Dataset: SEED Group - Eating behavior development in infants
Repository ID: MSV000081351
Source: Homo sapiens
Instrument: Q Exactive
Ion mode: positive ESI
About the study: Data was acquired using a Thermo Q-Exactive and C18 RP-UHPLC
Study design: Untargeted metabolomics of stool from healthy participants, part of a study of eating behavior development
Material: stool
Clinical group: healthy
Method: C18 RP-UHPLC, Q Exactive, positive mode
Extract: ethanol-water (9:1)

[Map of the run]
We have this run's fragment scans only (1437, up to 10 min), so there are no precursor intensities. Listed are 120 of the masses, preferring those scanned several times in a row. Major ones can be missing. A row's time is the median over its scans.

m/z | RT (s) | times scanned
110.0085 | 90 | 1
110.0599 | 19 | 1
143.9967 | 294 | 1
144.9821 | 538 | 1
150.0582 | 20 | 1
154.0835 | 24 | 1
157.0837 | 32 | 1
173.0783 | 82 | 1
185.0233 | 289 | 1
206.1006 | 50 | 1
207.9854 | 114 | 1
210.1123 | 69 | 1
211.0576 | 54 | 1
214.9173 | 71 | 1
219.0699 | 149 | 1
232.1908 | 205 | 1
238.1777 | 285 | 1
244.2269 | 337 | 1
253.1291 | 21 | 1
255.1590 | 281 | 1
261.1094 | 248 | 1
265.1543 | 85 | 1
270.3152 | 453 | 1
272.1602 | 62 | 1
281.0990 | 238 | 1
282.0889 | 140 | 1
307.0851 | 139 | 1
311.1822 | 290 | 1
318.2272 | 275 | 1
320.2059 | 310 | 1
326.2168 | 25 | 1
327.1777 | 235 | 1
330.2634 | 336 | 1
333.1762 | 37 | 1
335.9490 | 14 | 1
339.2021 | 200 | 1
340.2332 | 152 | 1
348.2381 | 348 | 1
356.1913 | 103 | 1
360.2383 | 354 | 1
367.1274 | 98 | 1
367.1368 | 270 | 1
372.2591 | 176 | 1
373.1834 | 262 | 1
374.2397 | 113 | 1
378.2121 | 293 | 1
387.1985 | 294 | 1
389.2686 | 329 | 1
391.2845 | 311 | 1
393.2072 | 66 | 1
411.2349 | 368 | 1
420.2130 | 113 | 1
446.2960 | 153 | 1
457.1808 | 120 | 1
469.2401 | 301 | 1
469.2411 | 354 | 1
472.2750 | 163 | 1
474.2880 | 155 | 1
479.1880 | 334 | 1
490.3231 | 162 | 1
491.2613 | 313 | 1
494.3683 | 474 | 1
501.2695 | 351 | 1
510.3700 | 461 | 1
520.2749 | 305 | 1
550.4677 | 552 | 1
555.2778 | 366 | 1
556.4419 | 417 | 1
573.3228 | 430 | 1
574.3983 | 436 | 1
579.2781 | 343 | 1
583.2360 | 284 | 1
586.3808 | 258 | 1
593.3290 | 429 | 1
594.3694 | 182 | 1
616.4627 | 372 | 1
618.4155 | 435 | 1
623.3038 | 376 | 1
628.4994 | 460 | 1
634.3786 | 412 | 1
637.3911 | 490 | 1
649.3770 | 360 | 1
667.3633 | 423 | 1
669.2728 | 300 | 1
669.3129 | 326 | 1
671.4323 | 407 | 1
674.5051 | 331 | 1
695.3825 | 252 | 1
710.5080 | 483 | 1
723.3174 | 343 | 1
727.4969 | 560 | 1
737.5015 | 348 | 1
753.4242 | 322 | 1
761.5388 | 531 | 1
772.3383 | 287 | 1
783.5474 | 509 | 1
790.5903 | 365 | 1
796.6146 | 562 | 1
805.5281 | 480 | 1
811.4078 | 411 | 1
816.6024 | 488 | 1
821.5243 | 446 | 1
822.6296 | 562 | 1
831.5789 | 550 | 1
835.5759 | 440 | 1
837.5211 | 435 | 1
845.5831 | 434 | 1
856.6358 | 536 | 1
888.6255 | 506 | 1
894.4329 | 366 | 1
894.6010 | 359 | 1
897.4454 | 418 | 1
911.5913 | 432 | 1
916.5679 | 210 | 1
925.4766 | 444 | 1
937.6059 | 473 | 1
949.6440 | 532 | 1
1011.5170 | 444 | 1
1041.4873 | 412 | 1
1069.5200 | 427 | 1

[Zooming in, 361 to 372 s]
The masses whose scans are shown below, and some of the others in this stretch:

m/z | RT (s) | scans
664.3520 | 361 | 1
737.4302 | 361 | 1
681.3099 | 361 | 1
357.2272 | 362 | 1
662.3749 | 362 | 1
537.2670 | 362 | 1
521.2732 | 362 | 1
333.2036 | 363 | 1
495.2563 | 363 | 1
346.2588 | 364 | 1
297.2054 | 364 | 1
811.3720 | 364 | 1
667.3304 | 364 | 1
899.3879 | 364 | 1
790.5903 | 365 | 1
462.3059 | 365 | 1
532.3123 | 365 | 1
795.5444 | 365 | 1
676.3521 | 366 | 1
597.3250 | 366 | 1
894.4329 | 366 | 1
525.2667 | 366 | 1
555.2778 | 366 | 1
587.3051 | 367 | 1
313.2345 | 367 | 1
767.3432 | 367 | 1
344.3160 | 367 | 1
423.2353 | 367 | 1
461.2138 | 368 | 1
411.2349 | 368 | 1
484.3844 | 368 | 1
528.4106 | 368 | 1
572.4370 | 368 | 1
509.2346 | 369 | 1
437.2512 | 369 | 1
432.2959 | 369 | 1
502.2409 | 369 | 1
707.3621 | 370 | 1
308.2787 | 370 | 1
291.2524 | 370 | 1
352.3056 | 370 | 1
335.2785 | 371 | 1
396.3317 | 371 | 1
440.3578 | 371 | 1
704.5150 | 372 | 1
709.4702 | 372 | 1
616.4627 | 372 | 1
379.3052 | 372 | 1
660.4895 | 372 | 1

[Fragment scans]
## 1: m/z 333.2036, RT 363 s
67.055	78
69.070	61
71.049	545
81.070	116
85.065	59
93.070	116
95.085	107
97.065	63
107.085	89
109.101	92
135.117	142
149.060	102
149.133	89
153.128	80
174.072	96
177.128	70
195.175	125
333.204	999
Ion formula probably C18H30NaO4+.
Fragment ions:
333.204 = C18H30NaO4+ (precursor)
195.175 = C13H23O+
177.128 = C12H17O+
153.128 = C10H17O+
149.133 = C11H17+
149.060 = C9H9O2+
135.117 = C10H15+
109.101 = C8H13+
107.085 = C8H11+
97.065 = C6H9O+
95.085 = C7H11+
93.070 = C7H9+
85.065 = C5H9O+
81.070 = C6H9+
71.049 = C4H7O+
69.070 = C5H9+
67.055 = C5H7+

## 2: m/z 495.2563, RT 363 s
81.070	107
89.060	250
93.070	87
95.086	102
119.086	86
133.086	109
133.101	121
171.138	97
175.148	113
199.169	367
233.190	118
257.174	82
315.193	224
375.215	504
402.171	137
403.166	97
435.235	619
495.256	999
Ion C24H40NaO9+, likely [M+Na]+ of C24H40O9; structure open.
Fragment ions:
495.256 = C24H40NaO9+ (precursor)
435.235 = C22H36NaO7+ loss of C2H4O2
375.215 = C20H32NaO5+
315.193 = C18H28NaO3+
257.174 = C14H25O4+
233.190 = C16H25O+
199.169 = C12H23O2+
175.148 = C13H19+
171.138 = C10H19O2+
119.086 = C9H11+
95.086 = C7H11+
93.070 = C7H9+
89.060 = C4H9O2+
81.070 = C6H9+

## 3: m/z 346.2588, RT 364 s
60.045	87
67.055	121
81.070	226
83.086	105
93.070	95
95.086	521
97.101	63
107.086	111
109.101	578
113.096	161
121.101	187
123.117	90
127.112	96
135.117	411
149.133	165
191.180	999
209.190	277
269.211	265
Ion C18H36NO5+, likely [M+NH4]+ of C18H32O5; structure open.
Fragment ions:
269.211 = C16H29O3+ loss of C2H7NO2
209.190 = C14H25O+
149.133 = C11H17+
135.117 = C10H15+
127.112 = C8H15O+
123.117 = C9H15+
121.101 = C9H13+
113.096 = C7H13O+
109.101 = C8H13+
107.086 = C8H11+
97.101 = C7H13+
95.086 = C7H11+
93.070 = C7H9+
83.086 = C6H11+
81.070 = C6H9+
67.055 = C5H7+

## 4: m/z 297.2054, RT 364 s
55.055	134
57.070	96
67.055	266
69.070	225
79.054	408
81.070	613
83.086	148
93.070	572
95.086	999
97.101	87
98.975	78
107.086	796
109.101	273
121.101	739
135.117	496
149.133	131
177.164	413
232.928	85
Formula candidates: C17H29O4+ 0.86. Under C17H29O4+: fragment formulas: 177.164 C13H21+, 149.133 C11H17+, 135.117 C10H15+, 121.101 C9H13+, 109.101 C8H13+, 107.086 C8H11+, 97.101 C7H13+, 95.086 C7H11+, 93.070 C7H9+, 83.086 C6H11+, 81.070 C6H9+, 79.054 C6H7+, 69.070 C5H9+, 67.055 C5H7+, 57.070 C4H9+, 55.055 C4H7+. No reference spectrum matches.

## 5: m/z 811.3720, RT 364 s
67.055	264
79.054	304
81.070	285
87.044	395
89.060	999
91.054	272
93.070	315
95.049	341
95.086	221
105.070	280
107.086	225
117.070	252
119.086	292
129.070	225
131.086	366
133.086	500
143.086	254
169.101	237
Low-mass fragments fit 169.101 C13H13+, 143.086 C11H11+, 131.086 C10H11+, 129.070 C10H9+, 119.086 C9H11+, 117.070 C9H9+, 107.086 C8H11+, 105.070 C8H9+, 95.086 C7H11+, 95.049 C6H7O+, 93.070 C7H9+, 91.054 C7H7+, 89.060 C4H9O2+, 87.044 C4H7O2+, 81.070 C6H9+, 79.054 C6H7+, 67.055 C5H7+. Formula: undetermined. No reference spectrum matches.

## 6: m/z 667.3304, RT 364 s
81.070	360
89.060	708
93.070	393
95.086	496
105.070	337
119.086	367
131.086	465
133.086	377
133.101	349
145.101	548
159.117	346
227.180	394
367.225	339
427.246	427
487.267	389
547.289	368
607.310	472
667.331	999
Ion C32H52NaO13+, likely [M+Na]+ of C32H52O13; structure open. Another ion of the same compound would help confirm this.
Fragment ions:
667.331 = C32H52NaO13+ (precursor)
607.310 = C30H48NaO11+ loss of C2H4O2
487.267 = C26H40NaO7+
427.246 = C24H36NaO5+
367.225 = C22H32NaO3+
227.180 = C17H23+
159.117 = C12H15+
145.101 = C11H13+
131.086 = C10H11+
119.086 = C9H11+
105.070 = C8H9+
95.086 = C7H11+
93.070 = C7H9+
89.060 = C4H9O2+
81.070 = C6H9+

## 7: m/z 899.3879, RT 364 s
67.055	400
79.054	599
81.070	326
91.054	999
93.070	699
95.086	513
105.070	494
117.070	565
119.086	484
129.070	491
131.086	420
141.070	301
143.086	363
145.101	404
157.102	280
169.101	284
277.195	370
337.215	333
Low-mass fragments fit 169.101 C13H13+, 157.102 C12H13+, 145.101 C11H13+, 143.086 C11H11+, 141.070 C11H9+, 131.086 C10H11+, 129.070 C10H9+, 119.086 C9H11+, 117.070 C9H9+, 105.070 C8H9+, 95.086 C7H11+, 93.070 C7H9+, 91.054 C7H7+, 81.070 C6H9+, 79.054 C6H7+, 67.055 C5H7+. Formula: undetermined. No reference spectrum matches.

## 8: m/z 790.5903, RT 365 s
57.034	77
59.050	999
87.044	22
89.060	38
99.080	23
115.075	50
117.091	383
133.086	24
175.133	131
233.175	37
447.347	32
[M+NH4]+ of C39H80O14, probably CC(O)COC(C)COC(C)COC(C)COC(C)COC(C)COC(C)COC(C)COC(C)COC(C)COC(C)COC(C)COC(C)CO. Class: Organooxygen compounds.
Candidates for C39H80O14 [M+NH4]+, with the chance of each:
CC(O)COC(C)COC(C)COC(C)COC(C)COC(C)COC(C)COC(C)COC(C)COC(C)COC(C)COC(C)COC(C)CO 0.77
not listed 0.23
Fragment ions:
175.133 = C9H19O3+
117.091 = C6H13O2+
115.075 = C6H11O2+
59.050 = C3H7O+
57.034 = C3H5O+

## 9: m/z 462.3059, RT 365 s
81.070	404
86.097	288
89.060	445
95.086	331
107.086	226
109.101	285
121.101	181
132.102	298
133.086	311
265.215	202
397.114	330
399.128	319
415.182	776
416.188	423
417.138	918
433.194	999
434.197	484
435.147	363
Ion formula probably C23H44NO8+.

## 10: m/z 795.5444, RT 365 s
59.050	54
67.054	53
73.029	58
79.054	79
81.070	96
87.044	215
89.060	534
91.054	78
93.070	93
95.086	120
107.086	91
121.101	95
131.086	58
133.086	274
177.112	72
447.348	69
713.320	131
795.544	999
Comes out with scan 8, and together they fit one molecule, C39H80O14, as [M+NH4]+ there and [M+Na]+ here. [M+Na]+ of C39H80O14, probably CC(O)COC(C)COC(C)COC(C)COC(C)COC(C)COC(C)COC(C)COC(C)COC(C)COC(C)COC(C)COC(C)CO. Class: Organooxygen compounds. Another ion of the same compound would help confirm this.
Fragment ions:
795.544 = C39H80NaO14+ (precursor)
177.112 = C8H17O4+
131.086 = C10H11+
121.101 = C9H13+
107.086 = C8H11+
95.086 = C7H11+
93.070 = C7H9+
91.054 = C7H7+
89.060 = C4H9O2+
87.044 = C4H7O2+
81.070 = C6H9+
79.054 = C6H7+
73.029 = C3H5O2+
67.054 = C5H7+
59.050 = C3H7O+

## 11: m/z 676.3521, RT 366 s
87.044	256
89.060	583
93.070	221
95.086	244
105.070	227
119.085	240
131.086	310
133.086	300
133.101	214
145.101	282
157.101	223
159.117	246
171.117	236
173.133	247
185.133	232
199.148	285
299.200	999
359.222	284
Formula candidates: C32H54NO14+ 0.61. Top candidate: [M+NH4]+ of C32H50O14. Under C32H54NO14+: fragment formulas: 359.222 C22H31O4+, 299.200 C20H27O2+, 199.148 C15H19+, 185.133 C14H17+, 173.133 C13H17+, 171.117 C13H15+, 159.117 C12H15+, 157.101 C12H13+, 145.101 C11H13+, 131.086 C10H11+, 119.085 C9H11+, 105.070 C8H9+, 95.086 C7H11+, 93.070 C7H9+, 89.060 C4H9O2+, 87.044 C4H7O2+. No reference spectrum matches.

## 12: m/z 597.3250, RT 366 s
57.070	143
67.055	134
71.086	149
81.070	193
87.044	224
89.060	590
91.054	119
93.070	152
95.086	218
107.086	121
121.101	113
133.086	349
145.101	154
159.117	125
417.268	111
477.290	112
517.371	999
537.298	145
Low-mass fragments fit 159.117 C12H15+, 145.101 C11H13+, 121.101 C9H13+, 107.086 C8H11+, 95.086 C7H11+, 93.070 C7H9+, 91.054 C7H7+, 89.060 C4H9O2+, 87.044 C4H7O2+, 81.070 C6H9+, 71.086 C5H11+, 67.055 C5H7+, 57.070 C4H9+. Formula: undetermined. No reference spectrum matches.

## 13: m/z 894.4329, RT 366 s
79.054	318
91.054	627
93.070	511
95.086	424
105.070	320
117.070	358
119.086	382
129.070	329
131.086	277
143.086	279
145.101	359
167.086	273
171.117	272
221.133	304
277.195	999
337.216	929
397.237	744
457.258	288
Low-mass fragments fit 171.117 C13H15+, 145.101 C11H13+, 143.086 C11H11+, 131.086 C10H11+, 129.070 C10H9+, 119.086 C9H11+, 117.070 C9H9+, 105.070 C8H9+, 95.086 C7H11+, 93.070 C7H9+, 91.054 C7H7+, 79.054 C6H7+. Formula: undetermined. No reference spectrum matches.

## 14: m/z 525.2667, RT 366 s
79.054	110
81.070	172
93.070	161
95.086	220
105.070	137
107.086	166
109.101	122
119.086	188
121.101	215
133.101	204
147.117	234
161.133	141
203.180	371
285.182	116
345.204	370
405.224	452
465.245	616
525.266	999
Mass differences fit C2H4O2 to 465.245, C6H12O6 to 345.204. Low-mass fragments fit 161.133 C12H17+, 147.117 C11H15+, 121.101 C9H13+, 119.086 C9H11+, 109.101 C8H13+, 107.086 C8H11+, 105.070 C8H9+, 95.086 C7H11+, 93.070 C7H9+, 81.070 C6H9+, 79.054 C6H7+. Formula: undetermined. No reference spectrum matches.

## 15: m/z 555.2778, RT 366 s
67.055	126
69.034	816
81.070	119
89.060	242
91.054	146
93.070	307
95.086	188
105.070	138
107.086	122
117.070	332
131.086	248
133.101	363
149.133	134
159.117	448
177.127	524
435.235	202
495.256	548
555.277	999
Ion formula probably C26H44NaO11+. Another ion of the same compound would help confirm this.
Fragment ions:
555.277 = C26H44NaO11+ (precursor)
495.256 = C24H40NaO9+ loss of C2H4O2
435.235 = C22H36NaO7+
177.127 = C12H17O+
159.117 = C12H15+
149.133 = C11H17+
131.086 = C10H11+
117.070 = C9H9+
107.086 = C8H11+
105.070 = C8H9+
95.086 = C7H11+
93.070 = C7H9+
91.054 = C7H7+
89.060 = C4H9O2+
81.070 = C6H9+
69.034 = C4H5O+
67.055 = C5H7+

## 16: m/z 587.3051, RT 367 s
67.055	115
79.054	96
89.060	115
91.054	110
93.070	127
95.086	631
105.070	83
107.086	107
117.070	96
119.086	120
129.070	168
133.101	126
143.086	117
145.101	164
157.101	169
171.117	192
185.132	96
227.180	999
Ion formula probably C29H47O12+.
Fragment ions:
227.180 = C17H23+
185.132 = C14H17+
171.117 = C13H15+
157.101 = C12H13+
145.101 = C11H13+
143.086 = C11H11+
129.070 = C10H9+
119.086 = C9H11+
117.070 = C9H9+
107.086 = C8H11+
105.070 = C8H9+
95.086 = C7H11+
93.070 = C7H9+
91.054 = C7H7+
89.060 = C4H9O2+
79.054 = C6H7+
67.055 = C5H7+

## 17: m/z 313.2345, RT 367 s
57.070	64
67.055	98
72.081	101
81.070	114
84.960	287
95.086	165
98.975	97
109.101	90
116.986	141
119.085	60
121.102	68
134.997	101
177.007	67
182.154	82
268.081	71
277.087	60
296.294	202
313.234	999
The ion is C16H34NaO4+. Another ion of the same compound would help confirm this.

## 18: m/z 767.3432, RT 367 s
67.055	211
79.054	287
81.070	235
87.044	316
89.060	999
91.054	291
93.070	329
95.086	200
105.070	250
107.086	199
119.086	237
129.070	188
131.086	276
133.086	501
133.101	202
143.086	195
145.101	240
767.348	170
Ion formula probably C36H56NaO16+. Another ion of the same compound would help confirm this.
Fragment ions:
767.348 = C36H56NaO16+ (precursor)
145.101 = C11H13+
143.086 = C11H11+
131.086 = C10H11+
129.070 = C10H9+
119.086 = C9H11+
107.086 = C8H11+
105.070 = C8H9+
95.086 = C7H11+
93.070 = C7H9+
91.054 = C7H7+
89.060 = C4H9O2+
87.044 = C4H7O2+
81.070 = C6H9+
79.054 = C6H7+
67.055 = C5H7+

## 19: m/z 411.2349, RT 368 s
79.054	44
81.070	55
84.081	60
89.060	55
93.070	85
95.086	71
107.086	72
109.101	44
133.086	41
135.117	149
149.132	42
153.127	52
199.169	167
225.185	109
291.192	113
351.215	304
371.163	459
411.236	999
Mass differences fit C2H4O2 to 351.215. Low-mass fragments fit 153.127 C10H17O+, 149.132 C11H17+, 135.117 C10H15+, 109.101 C8H13+, 107.086 C8H11+, 95.086 C7H11+, 93.070 C7H9+, 89.060 C4H9O2+, 84.081 C5H10N+, 81.070 C6H9+, 79.054 C6H7+. Formula: undetermined. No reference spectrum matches.

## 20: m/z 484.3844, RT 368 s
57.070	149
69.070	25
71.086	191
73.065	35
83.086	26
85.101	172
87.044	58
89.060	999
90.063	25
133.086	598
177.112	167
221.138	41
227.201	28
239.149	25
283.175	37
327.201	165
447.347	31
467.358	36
[M+NH4]+ of C24H50O8; a weak lead is CCCCCCCCCCOCCOCCOCCOCCOCCOCCOCCO or something close to it. Class: Organooxygen compounds.
Fragment ions:
327.201 = C14H31O8+
221.138 = C10H21O5+
177.112 = C8H17O4+
89.060 = C4H9O2+
87.044 = C4H7O2+
85.101 = C6H13+
71.086 = C5H11+
57.070 = C4H9+

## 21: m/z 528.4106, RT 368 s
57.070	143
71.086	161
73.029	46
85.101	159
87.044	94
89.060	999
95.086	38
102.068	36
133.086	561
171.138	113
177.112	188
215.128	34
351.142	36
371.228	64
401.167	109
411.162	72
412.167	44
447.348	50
[M+NH4]+ of C26H54O9; a weak lead is CCCCCCCCCCOCCOCCOCCOCCOCCOCCOCCOCCO or something close to it. Class: Organooxygen compounds.
Fragment ions:
371.228 = C16H35O9+
177.112 = C8H17O4+
171.138 = C10H19O2+
89.060 = C4H9O2+
87.044 = C4H7O2+
85.101 = C6H13+
73.029 = C3H5O2+
71.086 = C5H11+
57.070 = C4H9+

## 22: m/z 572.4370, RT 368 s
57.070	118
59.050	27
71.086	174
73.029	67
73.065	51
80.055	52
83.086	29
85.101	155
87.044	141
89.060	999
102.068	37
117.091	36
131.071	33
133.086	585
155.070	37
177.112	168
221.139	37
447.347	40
[M+NH4]+ of C28H58O10; a weak lead is CCCCCCCCCCOCCOCCOCCOCCOCCOCCOCCOCCOCCO or something close to it. Class: Organooxygen compounds.
Fragment ions:
177.112 = C8H17O4+
89.060 = C4H9O2+
87.044 = C4H7O2+
85.101 = C6H13+
73.065 = C4H9O+
73.029 = C3H5O2+
71.086 = C5H11+
57.070 = C4H9+

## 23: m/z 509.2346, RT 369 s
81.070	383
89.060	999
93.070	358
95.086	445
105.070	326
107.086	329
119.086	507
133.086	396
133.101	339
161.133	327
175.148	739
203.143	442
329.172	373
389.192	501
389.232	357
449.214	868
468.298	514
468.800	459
Mass differences fit C2H4O2 to 449.214, C6H12O6 to 329.172. Low-mass fragments fit 161.133 C12H17+, 119.086 C9H11+, 107.086 C8H11+, 105.070 C8H9+, 95.086 C7H11+, 93.070 C7H9+, 89.060 C4H9O2+, 81.070 C6H9+. Formula candidates: C24H38NaO10+ 0.20; C21H37N2O12+ 0.19. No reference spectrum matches.

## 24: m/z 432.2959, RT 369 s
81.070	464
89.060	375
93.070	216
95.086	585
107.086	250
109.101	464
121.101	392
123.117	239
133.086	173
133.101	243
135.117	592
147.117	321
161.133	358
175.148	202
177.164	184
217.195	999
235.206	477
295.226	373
Ion C22H42NO7+, likely [M+NH4]+ of C22H38O7; structure open.
Fragment ions:
295.226 = C18H31O3+
235.206 = C16H27O+
217.195 = C16H25+
177.164 = C13H21+
175.148 = C13H19+
161.133 = C12H17+
147.117 = C11H15+
135.117 = C10H15+
123.117 = C9H15+
121.101 = C9H13+
109.101 = C8H13+
107.086 = C8H11+
95.086 = C7H11+
93.070 = C7H9+
89.060 = C4H9O2+
81.070 = C6H9+

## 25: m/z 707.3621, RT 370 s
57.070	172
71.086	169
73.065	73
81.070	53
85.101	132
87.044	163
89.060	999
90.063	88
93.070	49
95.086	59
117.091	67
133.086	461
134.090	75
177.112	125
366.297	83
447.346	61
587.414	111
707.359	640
Low-mass fragments fit 117.091 C6H13O2+, 95.086 C7H11+, 89.060 C4H9O2+, 87.044 C4H7O2+, 85.101 C6H13+, 81.070 C6H9+, 73.065 C4H9O+, 71.086 C5H11+, 57.070 C4H9+. Formula candidates: C37H55O13+ 0.48. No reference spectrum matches.

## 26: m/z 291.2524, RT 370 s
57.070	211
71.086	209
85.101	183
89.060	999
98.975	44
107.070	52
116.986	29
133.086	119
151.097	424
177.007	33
[M+H]+ of C16H34O4; a weak lead is 2-[2-(2-decoxyethoxy)ethoxy]ethanol, CCCCCCCCCCOCCOCCOCCO or something close to it. Class: Organooxygen compounds.
Fragment ions:
151.097 = C6H15O4+
107.070 = C4H11O3+
85.101 = C6H13+
71.086 = C5H11+
57.070 = C4H9+

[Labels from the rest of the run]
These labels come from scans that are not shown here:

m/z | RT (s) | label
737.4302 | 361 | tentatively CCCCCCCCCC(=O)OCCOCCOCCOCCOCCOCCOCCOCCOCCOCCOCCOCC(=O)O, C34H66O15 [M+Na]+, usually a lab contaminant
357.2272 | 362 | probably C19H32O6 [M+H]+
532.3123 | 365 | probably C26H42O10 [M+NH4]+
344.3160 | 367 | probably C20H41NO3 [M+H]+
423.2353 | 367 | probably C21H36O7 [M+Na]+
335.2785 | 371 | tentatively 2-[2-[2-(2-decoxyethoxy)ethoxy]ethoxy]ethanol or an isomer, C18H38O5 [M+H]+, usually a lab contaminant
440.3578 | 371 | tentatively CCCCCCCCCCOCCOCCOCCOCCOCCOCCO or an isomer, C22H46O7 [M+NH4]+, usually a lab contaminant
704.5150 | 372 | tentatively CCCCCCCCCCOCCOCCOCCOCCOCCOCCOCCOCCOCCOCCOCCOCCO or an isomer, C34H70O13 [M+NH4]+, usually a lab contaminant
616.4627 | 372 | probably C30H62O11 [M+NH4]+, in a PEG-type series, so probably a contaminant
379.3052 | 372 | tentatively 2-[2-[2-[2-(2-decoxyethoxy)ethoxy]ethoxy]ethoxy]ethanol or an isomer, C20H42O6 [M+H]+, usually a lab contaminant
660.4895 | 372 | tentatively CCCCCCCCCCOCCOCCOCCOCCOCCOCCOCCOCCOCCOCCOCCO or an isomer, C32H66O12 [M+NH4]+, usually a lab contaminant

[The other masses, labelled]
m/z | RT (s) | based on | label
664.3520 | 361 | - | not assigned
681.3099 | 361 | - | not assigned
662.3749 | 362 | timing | probably [M+NH4]+ of the molecule that gives 667.3304 (C32H52O13)
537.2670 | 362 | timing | probably [M+Na]+ of the molecule that gives 532.3123 (C26H42O10)
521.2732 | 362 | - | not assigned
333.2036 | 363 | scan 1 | tentatively C18H30NaO4+
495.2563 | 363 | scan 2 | probably C24H40O9 [M+Na]+
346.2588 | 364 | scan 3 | probably C18H32O5 [M+NH4]+
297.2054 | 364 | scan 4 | not assigned
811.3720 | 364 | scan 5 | not assigned
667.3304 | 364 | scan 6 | probably C32H52O13 [M+Na]+
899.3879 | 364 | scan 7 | not assigned
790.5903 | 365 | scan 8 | likely CC(O)COC(C)COC(C)COC(C)COC(C)COC(C)COC(C)COC(C)COC(C)COC(C)COC(C)COC(C)COC(C)CO, C39H80O14 [M+NH4]+, usually a lab contaminant
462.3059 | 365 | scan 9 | tentatively C23H44NO8+
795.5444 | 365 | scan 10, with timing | probably [M+Na]+ of the molecule that gives 790.5903 (C39H80O14), usually a lab contaminant
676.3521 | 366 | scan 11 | not assigned
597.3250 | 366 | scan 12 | not assigned
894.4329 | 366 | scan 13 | not assigned
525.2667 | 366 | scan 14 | not assigned
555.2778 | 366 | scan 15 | tentatively C26H44NaO11+
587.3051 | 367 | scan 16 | tentatively C29H47O12+
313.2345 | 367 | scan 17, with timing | probably [M+Na]+ of the molecule that gives 291.2524 (tentatively 2-[2-(2-decoxyethoxy)ethoxy]ethanol or an isomer), usually a lab contaminant
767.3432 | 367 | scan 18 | tentatively C36H56NaO16+
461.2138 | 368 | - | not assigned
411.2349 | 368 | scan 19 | not assigned
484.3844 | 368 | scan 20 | tentatively CCCCCCCCCCOCCOCCOCCOCCOCCOCCOCCO or an isomer, C24H50O8 [M+NH4]+, usually a lab contaminant
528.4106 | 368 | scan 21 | tentatively CCCCCCCCCCOCCOCCOCCOCCOCCOCCOCCOCCO or an isomer, C26H54O9 [M+NH4]+, usually a lab contaminant
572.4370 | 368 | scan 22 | tentatively CCCCCCCCCCOCCOCCOCCOCCOCCOCCOCCOCCOCCO or an isomer, C28H58O10 [M+NH4]+, usually a lab contaminant
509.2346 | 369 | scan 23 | not assigned
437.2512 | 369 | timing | probably [M+Na]+ of the molecule that gives 432.2959 (C22H38O7)
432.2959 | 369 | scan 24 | probably C22H38O7 [M+NH4]+
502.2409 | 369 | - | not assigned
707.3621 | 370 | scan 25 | not assigned
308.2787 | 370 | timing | probably [M+NH4]+ of the molecule that gives 291.2524 (tentatively 2-[2-(2-decoxyethoxy)ethoxy]ethanol or an isomer), usually a lab contaminant
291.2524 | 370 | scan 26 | tentatively 2-[2-(2-decoxyethoxy)ethoxy]ethanol or an isomer, C16H34O4 [M+H]+, usually a lab contaminant
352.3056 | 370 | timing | probably [M+NH4]+ of the molecule that gives 335.2785 (C18H38O5), usually a lab contaminant
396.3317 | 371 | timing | probably [M+NH4]+ of the molecule that gives 379.3052 (C20H42O6), usually a lab contaminant
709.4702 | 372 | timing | probably [M+Na]+ of the molecule that gives 704.5150 (C34H70O13), usually a lab contaminant

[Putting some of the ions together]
- At 364 s, 2 masses probably come from one molecule, C32H52O13: 667.3304 [M+Na]+ and 662.3749 [M+NH4]+.
- At 365 s, 2 masses probably come from one molecule, likely CC(O)COC(C)COC(C)COC(C)COC(C)COC(C)COC(C)COC(C)COC(C)COC(C)COC(C)COC(C)COC(C)CO (C39H80O14), usually a lab contaminant: 790.5903 [M+NH4]+ and 795.5444 [M+Na]+.
- At 365 s, 2 masses probably come from one molecule, C26H42O10: 532.3123 [M+NH4]+ and 537.2670 [M+Na]+.
- At 369 s, 2 masses probably come from one molecule, C22H38O7: 432.2959 [M+NH4]+ and 437.2512 [M+Na]+.
- At 370 s, 3 masses probably come from one molecule, tentatively 2-[2-(2-decoxyethoxy)ethoxy]ethanol or an isomer (C16H34O4), usually a lab contaminant: 291.2524 [M+H]+, 313.2345 [M+Na]+ and 308.2787 [M+NH4]+.
- At 371 s, 2 masses probably come from one molecule, tentatively 2-[2-[2-(2-decoxyethoxy)ethoxy]ethoxy]ethanol or an isomer (C18H38O5), usually a lab contaminant: 335.2785 [M+H]+ and 352.3056 [M+NH4]+.
- At 372 s, 2 masses probably come from one molecule, tentatively CCCCCCCCCCOCCOCCOCCOCCOCCOCCOCCOCCOCCOCCOCCOCCO or an isomer (C34H70O13), usually a lab contaminant: 704.5150 [M+NH4]+ and 709.4702 [M+Na]+.
- At 372 s, 2 masses probably come from one molecule, tentatively 2-[2-[2-[2-(2-decoxyethoxy)ethoxy]ethoxy]ethoxy]ethanol or an isomer (C20H42O6), usually a lab contaminant: 379.3052 [M+H]+ and 396.3317 [M+NH4]+.